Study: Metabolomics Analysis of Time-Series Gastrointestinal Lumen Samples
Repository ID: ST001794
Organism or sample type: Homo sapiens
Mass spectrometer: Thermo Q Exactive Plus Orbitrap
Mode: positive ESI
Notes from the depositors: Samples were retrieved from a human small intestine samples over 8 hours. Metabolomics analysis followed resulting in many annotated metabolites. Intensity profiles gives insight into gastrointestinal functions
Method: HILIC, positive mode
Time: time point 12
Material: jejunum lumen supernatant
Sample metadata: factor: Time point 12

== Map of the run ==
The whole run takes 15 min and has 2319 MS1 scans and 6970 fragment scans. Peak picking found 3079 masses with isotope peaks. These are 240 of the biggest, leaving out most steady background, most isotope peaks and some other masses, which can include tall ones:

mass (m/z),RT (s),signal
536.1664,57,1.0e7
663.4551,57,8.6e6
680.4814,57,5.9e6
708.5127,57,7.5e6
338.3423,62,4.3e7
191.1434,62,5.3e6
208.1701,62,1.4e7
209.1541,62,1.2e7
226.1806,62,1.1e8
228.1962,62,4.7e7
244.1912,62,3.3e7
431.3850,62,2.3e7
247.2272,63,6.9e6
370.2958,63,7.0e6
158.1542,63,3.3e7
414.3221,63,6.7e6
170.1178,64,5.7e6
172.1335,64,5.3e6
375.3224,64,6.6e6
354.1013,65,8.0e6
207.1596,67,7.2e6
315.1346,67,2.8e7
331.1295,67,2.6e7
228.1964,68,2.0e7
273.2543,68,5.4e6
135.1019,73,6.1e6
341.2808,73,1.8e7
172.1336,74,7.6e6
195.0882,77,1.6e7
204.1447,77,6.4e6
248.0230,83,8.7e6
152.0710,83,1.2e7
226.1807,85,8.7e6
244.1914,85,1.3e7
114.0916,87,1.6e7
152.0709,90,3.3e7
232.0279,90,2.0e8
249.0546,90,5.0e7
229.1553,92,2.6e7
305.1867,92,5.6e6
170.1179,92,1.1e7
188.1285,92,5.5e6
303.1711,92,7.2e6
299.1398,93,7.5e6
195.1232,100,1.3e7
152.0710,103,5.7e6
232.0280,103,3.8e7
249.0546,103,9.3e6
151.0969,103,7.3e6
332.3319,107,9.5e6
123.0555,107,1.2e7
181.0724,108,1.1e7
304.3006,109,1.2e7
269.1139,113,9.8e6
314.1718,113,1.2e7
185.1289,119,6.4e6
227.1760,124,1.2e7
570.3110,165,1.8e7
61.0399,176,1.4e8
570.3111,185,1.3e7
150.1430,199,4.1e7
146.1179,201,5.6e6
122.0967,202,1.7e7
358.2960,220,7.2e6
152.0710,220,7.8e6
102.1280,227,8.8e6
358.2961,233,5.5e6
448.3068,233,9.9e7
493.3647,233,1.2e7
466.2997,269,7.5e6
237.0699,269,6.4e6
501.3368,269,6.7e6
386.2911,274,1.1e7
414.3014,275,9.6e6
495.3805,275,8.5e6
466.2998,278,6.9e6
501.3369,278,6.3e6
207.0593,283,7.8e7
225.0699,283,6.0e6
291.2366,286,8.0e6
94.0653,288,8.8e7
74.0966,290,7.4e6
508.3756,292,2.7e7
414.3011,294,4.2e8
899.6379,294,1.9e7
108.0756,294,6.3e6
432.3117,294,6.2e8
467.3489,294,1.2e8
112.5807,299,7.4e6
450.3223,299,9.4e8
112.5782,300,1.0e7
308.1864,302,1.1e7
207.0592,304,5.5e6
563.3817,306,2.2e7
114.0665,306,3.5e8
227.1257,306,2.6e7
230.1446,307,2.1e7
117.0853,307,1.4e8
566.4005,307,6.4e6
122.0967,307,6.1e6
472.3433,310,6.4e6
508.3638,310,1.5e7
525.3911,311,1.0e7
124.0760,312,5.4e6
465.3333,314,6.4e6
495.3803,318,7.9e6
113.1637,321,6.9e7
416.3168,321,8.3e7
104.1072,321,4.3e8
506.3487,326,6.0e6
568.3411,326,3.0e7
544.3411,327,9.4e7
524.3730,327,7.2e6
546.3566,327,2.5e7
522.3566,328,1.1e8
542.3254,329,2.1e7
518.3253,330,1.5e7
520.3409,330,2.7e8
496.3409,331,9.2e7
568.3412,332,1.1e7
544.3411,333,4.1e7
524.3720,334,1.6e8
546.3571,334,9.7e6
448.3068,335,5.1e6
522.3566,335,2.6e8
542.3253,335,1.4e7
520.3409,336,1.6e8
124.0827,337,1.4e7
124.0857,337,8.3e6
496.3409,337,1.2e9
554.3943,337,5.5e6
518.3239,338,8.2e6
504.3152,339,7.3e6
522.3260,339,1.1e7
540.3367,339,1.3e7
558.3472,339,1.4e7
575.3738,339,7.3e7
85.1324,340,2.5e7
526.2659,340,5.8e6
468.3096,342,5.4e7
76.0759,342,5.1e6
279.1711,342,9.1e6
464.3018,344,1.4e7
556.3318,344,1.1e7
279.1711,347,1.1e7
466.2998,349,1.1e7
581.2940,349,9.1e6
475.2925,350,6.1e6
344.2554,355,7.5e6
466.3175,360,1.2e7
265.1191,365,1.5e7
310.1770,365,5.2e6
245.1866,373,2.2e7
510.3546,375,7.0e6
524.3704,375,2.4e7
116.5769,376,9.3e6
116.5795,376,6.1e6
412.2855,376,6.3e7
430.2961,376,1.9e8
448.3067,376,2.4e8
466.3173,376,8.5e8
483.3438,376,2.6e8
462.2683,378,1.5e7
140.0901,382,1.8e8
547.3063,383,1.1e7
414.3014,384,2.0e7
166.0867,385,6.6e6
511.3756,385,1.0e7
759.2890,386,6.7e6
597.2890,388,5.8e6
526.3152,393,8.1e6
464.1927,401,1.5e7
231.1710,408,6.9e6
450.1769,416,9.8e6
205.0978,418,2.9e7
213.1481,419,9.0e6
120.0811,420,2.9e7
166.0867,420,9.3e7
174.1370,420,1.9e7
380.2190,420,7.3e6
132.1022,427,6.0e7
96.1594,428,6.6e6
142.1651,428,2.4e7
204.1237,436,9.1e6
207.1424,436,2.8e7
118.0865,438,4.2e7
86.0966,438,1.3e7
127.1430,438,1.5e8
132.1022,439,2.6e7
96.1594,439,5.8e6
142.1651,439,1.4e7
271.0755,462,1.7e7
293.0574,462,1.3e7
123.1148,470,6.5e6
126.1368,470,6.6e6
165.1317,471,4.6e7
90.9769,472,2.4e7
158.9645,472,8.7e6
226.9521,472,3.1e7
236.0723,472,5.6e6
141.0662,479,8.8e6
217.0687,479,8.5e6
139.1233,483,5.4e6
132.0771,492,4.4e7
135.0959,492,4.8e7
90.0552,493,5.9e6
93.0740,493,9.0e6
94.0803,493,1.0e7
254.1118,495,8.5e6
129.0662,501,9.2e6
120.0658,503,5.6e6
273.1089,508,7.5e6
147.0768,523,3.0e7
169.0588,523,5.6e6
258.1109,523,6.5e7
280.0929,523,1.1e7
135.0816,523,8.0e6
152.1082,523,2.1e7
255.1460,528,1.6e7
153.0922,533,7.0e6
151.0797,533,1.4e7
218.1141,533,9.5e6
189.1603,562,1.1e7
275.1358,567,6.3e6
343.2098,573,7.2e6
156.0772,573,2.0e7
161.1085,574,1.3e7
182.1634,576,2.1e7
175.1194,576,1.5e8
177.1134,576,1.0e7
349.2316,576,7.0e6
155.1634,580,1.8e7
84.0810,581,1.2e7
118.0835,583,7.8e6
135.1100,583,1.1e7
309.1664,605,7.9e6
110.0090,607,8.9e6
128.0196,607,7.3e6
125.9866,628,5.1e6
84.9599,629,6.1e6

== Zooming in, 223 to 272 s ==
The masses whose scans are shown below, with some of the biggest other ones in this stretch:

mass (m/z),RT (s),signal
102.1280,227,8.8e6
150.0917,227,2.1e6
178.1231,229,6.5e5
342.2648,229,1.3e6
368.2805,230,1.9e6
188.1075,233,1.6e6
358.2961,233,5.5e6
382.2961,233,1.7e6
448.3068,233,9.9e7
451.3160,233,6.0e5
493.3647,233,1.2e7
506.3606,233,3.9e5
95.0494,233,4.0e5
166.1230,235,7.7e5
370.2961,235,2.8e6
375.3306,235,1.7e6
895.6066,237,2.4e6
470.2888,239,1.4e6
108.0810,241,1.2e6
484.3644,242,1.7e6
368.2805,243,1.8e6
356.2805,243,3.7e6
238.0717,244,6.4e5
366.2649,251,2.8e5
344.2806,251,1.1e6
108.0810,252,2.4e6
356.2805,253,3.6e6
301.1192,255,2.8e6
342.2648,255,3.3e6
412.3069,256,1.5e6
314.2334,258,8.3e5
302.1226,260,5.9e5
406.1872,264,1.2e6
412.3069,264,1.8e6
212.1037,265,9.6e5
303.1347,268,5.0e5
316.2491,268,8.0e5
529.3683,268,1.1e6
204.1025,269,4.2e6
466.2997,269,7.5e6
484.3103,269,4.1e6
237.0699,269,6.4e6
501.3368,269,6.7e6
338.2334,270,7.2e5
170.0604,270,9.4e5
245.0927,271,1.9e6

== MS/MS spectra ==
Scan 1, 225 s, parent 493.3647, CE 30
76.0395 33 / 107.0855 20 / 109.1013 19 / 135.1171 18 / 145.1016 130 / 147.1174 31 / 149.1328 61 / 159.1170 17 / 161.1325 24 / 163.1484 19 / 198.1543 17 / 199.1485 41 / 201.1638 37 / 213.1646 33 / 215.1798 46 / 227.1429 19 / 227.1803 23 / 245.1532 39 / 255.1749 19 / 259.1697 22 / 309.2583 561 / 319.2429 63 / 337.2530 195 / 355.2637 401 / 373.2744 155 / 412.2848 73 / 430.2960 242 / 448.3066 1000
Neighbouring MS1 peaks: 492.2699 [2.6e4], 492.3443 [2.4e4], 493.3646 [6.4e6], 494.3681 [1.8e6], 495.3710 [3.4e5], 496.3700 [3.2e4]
Likely formula C28H45NO5 ([M+NH4]+, ion C28H49N2O5+). (p = 0.81).
Fragment ions:
- 145.1016 C11H13+
- 149.1328 C11H17+
- 199.1485 C15H19+
- 215.1798 C16H23+
- 373.2744 C24H37O3+ loss of C4H12N2O2
- 412.2848 C26H38NO3+
- 430.2960 C26H40NO4+
- 448.3066 C26H42NO5+ loss of C2H7N

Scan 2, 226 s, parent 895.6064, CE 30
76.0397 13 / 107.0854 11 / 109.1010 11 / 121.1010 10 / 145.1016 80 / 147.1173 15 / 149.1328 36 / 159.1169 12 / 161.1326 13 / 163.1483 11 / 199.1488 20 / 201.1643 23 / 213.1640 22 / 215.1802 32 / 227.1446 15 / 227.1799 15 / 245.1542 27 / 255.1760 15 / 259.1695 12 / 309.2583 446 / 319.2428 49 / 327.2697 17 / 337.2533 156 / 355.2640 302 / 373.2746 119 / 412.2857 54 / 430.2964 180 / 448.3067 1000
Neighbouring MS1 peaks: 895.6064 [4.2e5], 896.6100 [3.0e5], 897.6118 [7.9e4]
Ion formula probably C52H83N2O10+. (p = 0.89). Likely class: Steroids and steroid derivatives.
Fragment ions:
- 145.1016 C11H13+
- 309.2583 C23H33+
- 319.2428 C24H31+
- 337.2533 C24H33O+
- 355.2640 C24H35O2+
- 373.2746 C24H37O3+
- 412.2857 C26H38NO3+
- 430.2964 C26H40NO4+
- 448.3067 C26H42NO5+

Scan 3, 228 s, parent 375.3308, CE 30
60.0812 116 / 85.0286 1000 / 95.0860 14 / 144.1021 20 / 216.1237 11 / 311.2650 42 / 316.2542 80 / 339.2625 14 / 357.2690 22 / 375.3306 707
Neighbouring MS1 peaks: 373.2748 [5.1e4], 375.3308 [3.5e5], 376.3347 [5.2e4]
Fragments with one fitting formula: 85.0286 C4H5O2+, 60.0812 C3H10N+. Formula: undetermined. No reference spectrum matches.

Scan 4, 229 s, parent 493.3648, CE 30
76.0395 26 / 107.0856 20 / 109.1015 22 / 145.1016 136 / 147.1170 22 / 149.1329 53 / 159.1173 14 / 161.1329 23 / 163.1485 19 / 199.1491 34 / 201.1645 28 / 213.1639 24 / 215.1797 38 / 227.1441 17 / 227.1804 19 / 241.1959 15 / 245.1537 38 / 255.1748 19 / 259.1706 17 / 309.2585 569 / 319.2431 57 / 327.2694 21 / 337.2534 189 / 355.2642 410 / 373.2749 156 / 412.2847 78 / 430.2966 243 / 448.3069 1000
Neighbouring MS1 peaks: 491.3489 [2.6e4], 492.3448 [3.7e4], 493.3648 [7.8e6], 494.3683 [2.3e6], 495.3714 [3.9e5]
Likely formula C28H45NO5 ([M+NH4]+, ion C28H49N2O5+). (p = 0.81).
Fragment ions:
- 145.1016 C11H13+
- 149.1329 C11H17+
- 373.2749 C24H37O3+ loss of C4H12N2O2
- 412.2847 C26H38NO3+
- 430.2966 C26H40NO4+
- 448.3069 C26H42NO5+ loss of C2H7N

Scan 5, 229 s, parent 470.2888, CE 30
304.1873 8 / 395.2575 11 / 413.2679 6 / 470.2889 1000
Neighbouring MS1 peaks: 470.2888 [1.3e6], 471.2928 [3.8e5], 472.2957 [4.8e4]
Ion formula probably C26H41NNaO5+. This scan alone may not settle the call. (p = 0.86).
Candidates for C26H41NO5 [M+Na]+, with the chance of each:
- 0.08 CC(CCC(=O)NCC(=O)O)C1CCC2C3C(O)CC4CC(=O)CCC4(C)C3CCC12C (in silico)
- 0.05 7-oxo-glycolithocholate, CC(CCC(=O)NCC(=O)O)C1CCC2C3C(=O)CC4CC(O)CCC4(C)C3CCC12C
- 0.03 CC(CCC(=O)NCC(=O)O)C1CCC2C3CCC4CC(O)CCC4(C)C3CC(=O)C12C (in silico)
- 0.84 something else
Fragment ions:
- 395.2575 C24H36NaO3+ loss of C2H5NO2
- 413.2679 C24H38NaO4+ loss of C2H3NO
- 470.2889 C26H41NNaO5+ precursor

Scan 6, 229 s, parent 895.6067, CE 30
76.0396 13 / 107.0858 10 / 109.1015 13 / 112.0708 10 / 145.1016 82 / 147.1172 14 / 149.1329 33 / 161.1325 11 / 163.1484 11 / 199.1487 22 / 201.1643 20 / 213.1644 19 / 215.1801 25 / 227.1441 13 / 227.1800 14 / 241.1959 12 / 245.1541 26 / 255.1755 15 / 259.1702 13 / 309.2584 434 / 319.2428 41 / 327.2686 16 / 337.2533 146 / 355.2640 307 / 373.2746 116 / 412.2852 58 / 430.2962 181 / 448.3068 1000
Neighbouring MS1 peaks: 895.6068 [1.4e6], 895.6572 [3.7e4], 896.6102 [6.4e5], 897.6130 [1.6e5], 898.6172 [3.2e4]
Elutes with scan 5, and the two masses fit one molecule, C26H41NO5, as [M+Na]+ there and [2M+H]+ here. So this ion is probably C52H83N2O10+.
Fragment ions:
- 145.1016 C11H13+
- 309.2584 C23H33+
- 319.2428 C24H31+
- 337.2533 C24H33O+
- 355.2640 C24H35O2+
- 373.2746 C24H37O3+
- 412.2852 C26H38NO3+
- 430.2962 C26H40NO4+
- 448.3068 C26H42NO5+

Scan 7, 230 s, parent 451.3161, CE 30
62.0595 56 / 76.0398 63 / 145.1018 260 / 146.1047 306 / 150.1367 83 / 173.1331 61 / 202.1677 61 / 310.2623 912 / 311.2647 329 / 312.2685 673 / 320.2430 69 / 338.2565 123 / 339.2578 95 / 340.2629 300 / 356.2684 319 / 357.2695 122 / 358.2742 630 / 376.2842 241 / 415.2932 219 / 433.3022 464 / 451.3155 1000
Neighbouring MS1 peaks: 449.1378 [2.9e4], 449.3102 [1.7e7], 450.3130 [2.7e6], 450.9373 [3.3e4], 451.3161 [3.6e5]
Losses from the precursor: C2H5NO2 to 376.2842. Fragments with one fitting formula: 173.1331 C13H17+, 145.1018 C11H13+, 76.0398 C2H6NO2+. Formula: undetermined. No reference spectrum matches.

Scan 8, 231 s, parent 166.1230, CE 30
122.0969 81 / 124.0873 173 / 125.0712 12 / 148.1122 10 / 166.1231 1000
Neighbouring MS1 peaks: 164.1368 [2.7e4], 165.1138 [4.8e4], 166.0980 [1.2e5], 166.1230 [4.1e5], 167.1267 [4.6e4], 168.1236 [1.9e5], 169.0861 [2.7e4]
Ion formula probably C10H16NO+.

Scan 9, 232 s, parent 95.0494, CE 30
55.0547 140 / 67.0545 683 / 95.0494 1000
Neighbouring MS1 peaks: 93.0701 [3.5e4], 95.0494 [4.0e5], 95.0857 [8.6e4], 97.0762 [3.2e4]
The ion is C6H7O+. This scan alone may not settle the call. (p = 0.95).
Fragment ions:
- 67.0545 C5H7+ loss of CO
- 95.0494 C6H7O+ precursor

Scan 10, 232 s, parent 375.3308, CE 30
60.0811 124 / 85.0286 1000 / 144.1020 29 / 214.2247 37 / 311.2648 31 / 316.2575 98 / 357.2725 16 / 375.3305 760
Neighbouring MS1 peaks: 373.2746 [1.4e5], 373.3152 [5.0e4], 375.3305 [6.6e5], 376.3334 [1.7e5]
Fragments with one fitting formula: 85.0286 C4H5O2+, 60.0811 C3H10N+. Formula: undetermined. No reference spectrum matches.

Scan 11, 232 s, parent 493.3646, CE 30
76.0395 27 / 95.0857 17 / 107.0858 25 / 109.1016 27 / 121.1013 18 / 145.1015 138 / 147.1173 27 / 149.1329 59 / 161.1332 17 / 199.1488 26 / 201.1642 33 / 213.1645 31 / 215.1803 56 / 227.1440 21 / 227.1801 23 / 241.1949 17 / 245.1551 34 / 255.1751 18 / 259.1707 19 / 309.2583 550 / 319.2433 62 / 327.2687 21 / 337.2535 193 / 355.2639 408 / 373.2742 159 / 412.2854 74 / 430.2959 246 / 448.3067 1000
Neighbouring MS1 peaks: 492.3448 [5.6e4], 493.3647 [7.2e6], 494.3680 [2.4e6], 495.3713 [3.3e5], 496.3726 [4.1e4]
Likely formula C28H45NO5 ([M+NH4]+, ion C28H49N2O5+). (p = 0.81).
Fragment ions:
- 145.1015 C11H13+
- 149.1329 C11H17+
- 215.1803 C16H23+
- 373.2742 C24H37O3+ loss of C4H12N2O2
- 412.2854 C26H38NO3+
- 430.2959 C26H40NO4+
- 448.3067 C26H42NO5+ loss of C2H7N

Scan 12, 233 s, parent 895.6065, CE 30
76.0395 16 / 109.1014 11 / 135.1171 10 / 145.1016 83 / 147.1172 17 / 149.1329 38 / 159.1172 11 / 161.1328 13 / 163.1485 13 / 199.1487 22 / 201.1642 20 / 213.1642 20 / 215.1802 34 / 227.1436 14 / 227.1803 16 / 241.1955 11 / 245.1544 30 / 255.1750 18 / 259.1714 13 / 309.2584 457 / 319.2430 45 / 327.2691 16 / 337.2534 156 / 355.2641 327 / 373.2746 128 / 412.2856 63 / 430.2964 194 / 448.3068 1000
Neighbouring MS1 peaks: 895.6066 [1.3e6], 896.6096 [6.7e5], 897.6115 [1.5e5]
Elutes with scan 5, and together they fit one molecule, C26H41NO5, as [M+Na]+ there and [2M+H]+ here. The ion is then C52H83N2O10+.
Fragment ions:
- 145.1016 C11H13+
- 309.2584 C23H33+
- 319.2430 C24H31+
- 337.2534 C24H33O+
- 355.2641 C24H35O2+
- 373.2746 C24H37O3+
- 412.2856 C26H38NO3+
- 430.2964 C26H40NO4+
- 448.3068 C26H42NO5+

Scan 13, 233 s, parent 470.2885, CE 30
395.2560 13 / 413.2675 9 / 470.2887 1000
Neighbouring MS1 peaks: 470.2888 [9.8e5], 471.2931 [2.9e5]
Likely formula C26H41NO5 ([M+Na]+, ion C26H41NNaO5+). (p = 0.83). Likely class: Steroids and steroid derivatives.
Candidates for C26H41NO5 [M+Na]+, with the chance of each:
- 0.12 CC(CCC(=O)NCC(=O)O)C1CCC2C3CCC4CC(=O)CCC4(C)C3CC(O)C12C (in silico)
- 0.03 CC(CCC(=O)NCC(=O)O)C1CCC2C3C(O)CC4CC(=O)CCC4(C)C3CCC12C (in silico)
- 0.85 something else
Fragment ions:
- 395.2560 C24H36NaO3+ loss of C2H5NO2
- 413.2675 C24H38NaO4+ loss of C2H3NO
- 470.2887 C26H41NNaO5+ precursor

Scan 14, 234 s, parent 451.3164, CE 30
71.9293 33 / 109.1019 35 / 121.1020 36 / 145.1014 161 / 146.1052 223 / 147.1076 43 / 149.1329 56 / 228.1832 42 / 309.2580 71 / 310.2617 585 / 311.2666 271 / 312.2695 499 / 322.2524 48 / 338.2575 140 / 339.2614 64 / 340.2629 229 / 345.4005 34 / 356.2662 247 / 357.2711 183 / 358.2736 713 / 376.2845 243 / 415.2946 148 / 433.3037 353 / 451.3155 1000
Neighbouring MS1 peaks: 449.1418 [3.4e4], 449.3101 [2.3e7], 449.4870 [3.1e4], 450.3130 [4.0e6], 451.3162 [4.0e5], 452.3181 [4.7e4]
Ion formula probably C25H43N2O5+. Another ion of the same compound would help confirm this.

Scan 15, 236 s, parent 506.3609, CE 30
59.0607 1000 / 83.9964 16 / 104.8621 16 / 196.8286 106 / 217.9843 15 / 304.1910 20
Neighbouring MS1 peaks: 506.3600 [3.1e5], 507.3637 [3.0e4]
Fragments with one fitting formula: 59.0607 C2H7N2+. Formula candidates: C28H48N3O5+ 0.09. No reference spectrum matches.

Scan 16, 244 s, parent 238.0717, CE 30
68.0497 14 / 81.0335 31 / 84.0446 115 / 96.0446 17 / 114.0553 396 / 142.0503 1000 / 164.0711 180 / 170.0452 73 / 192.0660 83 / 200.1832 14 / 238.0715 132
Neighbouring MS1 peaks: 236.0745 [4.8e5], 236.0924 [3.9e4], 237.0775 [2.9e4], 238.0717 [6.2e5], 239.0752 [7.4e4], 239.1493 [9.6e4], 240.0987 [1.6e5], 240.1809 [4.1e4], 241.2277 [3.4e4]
[M+H]+ of C11H11NO5; best candidate, uncertain: O=C(CN1C(=O)CCC1C(=O)O)c1ccco1. (p = 0.69). Likely class: Carboxylic acids and derivatives.
Candidates for C11H11NO5 [M+H]+, with the chance of each:
- 0.69 O=C(CN1C(=O)CCC1C(=O)O)c1ccco1
- 0.31 something else
Fragment ions:
- 84.0446 C4H6NO+ loss of C7H6O4
- 114.0553 C5H8NO2+ loss of C6H4O3
- 142.0503 C6H8NO3+ loss of C5H4O2
- 164.0711 C9H10NO2+ loss of C2H2O3
- 170.0452 C7H8NO4+ loss of C4H4O
- 192.0660 C10H10NO3+ loss of CH2O2
- 238.0715 C11H12NO5+ precursor

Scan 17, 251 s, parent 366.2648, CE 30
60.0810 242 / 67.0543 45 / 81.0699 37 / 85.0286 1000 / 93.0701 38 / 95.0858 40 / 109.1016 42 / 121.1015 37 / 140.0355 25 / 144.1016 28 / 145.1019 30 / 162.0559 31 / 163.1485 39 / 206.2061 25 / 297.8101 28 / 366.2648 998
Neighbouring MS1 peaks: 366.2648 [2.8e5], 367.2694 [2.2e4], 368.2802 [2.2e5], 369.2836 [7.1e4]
Tentatively the lipid CAR 14:3 (C21H35NO4, [M+H]+). (p = 0.68).
Fragment ions:
- 60.0810 C3H10N+
- 67.0543 C5H7+
- 85.0286 C4H5O2+
- 109.1016 C8H13+
- 366.2648 C21H36NO4+ precursor

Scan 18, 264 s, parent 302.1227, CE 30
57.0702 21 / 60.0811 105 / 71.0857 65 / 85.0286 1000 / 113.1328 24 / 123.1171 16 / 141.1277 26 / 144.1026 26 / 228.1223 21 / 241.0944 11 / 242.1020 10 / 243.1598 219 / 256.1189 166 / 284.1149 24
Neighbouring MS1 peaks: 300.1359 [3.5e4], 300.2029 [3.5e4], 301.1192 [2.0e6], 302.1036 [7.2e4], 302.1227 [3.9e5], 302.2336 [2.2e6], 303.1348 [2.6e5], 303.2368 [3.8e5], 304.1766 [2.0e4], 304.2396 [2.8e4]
Likely formula C16H16N2O4 ([M+H]+, ion C16H17N2O4+). What was isolated is the M+1 isotope of that ion. (p = 0.80) The spectrum may be mixed.

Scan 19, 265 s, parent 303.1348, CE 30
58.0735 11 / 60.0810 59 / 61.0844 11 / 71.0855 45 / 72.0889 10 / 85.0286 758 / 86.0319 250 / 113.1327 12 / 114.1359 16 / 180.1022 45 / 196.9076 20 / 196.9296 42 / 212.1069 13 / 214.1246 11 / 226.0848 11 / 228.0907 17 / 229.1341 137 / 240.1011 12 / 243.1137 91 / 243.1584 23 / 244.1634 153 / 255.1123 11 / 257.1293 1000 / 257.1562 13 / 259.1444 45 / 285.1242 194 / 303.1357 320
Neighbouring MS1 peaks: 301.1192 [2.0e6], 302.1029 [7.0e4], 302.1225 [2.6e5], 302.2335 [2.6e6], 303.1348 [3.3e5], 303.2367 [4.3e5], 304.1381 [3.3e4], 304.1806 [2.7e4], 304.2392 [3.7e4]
Likely formula C16H18N2O4 ([M+H]+, ion C16H19N2O4+). (p = 0.71) The spectrum may be mixed.
Candidates for C16H18N2O4 [M+H]+, with the chance of each:
- 0.11 C=CC1=C(C)C(=CC2=C(C)C(CCC(=O)O)C(=O)N2)NC1=O
- 0.89 something else
Fragment ions:
- 60.0810 C3H10N+
- 71.0855 C5H11+
- 85.0286 C4H5O2+
- 180.1022 C10H14NO2+ loss of C6H5NO2
- 229.1341 C14H17N2O+ loss of C2H2O3
- 243.1137 C14H15N2O2+ loss of C2H4O2
- 257.1293 C15H17N2O2+ loss of CH2O2
- 259.1444 C15H19N2O2+ loss of CO2
- 285.1242 C16H17N2O3+ loss of H2O
- 303.1357 C16H19N2O4+ precursor

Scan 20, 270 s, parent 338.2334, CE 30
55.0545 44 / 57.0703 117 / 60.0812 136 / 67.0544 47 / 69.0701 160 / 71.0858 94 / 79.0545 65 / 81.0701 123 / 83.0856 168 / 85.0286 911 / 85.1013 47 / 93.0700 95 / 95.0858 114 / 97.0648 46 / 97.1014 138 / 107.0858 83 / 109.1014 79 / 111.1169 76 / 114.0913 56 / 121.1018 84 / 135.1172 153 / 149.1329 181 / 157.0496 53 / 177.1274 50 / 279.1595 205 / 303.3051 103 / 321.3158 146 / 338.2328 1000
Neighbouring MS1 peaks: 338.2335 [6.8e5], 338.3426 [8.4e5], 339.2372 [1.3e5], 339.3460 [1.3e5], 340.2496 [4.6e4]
Tentatively the lipid CAR 12:3 (C19H31NO4, [M+H]+). (p = 0.68) The spectrum may be mixed.
Fragment ions:
- 55.0545 C4H7+
- 57.0703 C4H9+
- 60.0812 C3H10N+
- 67.0544 C5H7+
- 69.0701 C5H9+
- 71.0858 C5H11+
- 79.0545 C6H7+
- 81.0701 C6H9+
- 83.0856 C6H11+
- 85.0286 C4H5O2+
- 85.1013 C6H13+
- 93.0700 C7H9+
- 95.0858 C7H11+
- 97.0648 C6H9O+
- 97.1014 C7H13+
- 107.0858 C8H11+
- 109.1014 C8H13+
- 111.1169 C8H15+
- 114.0913 C6H12NO+
- 121.1018 C9H13+
- 135.1172 C10H15+
- 149.1329 C11H17+ loss of C8H15NO4
- 157.0496 C7H9O4+ loss of C12H23N
- 177.1274 C12H17O+ loss of C7H15NO3
- 279.1595 C16H23O4+ loss of C3H9N
- 338.2328 C19H32NO4+ precursor

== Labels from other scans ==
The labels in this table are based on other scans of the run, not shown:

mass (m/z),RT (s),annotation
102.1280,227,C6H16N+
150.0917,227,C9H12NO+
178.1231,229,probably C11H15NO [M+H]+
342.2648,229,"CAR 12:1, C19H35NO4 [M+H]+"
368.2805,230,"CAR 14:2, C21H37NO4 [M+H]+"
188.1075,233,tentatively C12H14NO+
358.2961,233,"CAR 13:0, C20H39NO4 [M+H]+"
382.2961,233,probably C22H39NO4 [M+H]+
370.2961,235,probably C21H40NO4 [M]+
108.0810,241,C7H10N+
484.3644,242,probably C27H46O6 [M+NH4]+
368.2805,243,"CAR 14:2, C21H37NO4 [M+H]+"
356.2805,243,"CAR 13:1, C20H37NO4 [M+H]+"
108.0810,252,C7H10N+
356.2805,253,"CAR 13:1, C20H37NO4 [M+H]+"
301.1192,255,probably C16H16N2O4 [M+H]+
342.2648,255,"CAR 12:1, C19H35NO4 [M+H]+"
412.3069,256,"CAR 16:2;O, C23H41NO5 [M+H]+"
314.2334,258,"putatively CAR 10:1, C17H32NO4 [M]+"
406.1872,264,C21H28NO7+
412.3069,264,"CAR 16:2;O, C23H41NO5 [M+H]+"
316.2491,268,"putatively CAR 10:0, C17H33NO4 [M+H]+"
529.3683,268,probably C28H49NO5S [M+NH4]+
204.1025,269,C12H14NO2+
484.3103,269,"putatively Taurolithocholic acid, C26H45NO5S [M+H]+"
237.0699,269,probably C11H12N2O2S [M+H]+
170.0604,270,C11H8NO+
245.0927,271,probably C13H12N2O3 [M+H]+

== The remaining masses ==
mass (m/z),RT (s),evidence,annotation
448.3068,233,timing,probably [M+H]+ of the molecule that gives 470.2888 (C26H41NO5)
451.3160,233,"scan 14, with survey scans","probably an isotope peak of 448.3068, and not the ion that its scan alone suggests"
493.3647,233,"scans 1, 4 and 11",probably C28H45NO5 [M+NH4]+
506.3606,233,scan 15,unknown
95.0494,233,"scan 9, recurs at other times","probably C6H7O+ (perhaps background, or a peak's tail)"
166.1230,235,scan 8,tentatively C10H16NO+
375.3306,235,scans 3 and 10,unknown
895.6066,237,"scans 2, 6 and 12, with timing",probably [2M+H]+ of the molecule that gives 470.2888 (C26H41NO5)
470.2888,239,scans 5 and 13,probably C26H41NO5 [M+Na]+
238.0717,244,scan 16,"tentatively O=C(CN1C(=O)CCC1C(=O)O)c1ccco1, C11H11NO5 [M+H]+"
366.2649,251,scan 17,"tentatively CAR 14:3, C21H35NO4 [M+H]+"
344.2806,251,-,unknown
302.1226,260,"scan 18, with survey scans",probably an isotope peak of 301.1192
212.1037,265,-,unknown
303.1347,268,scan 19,probably C16H18N2O4 [M+H]+ (the spectrum may be mixed)
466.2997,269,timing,probably [M+H-H2O]+ of the molecule that gives 484.3103 (putatively Taurolithocholic acid)
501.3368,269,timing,probably [M+NH4]+ of the molecule that gives 484.3103 (putatively Taurolithocholic acid)
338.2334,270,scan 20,"tentatively CAR 12:3, C19H31NO4 [M+H]+ (the spectrum may be mixed)"

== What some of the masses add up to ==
- At 239 s, 3 masses probably come from one molecule, C26H41NO5: 470.2888 [M+Na]+, 448.3068 [M+H]+ and 895.6066 [2M+H]+.
- At 269 s, 3 masses probably come from one molecule, putatively Taurolithocholic acid (C26H45NO5S): 484.3103 [M+H]+, 501.3368 [M+NH4]+ and 466.2997 [M+H-H2O]+.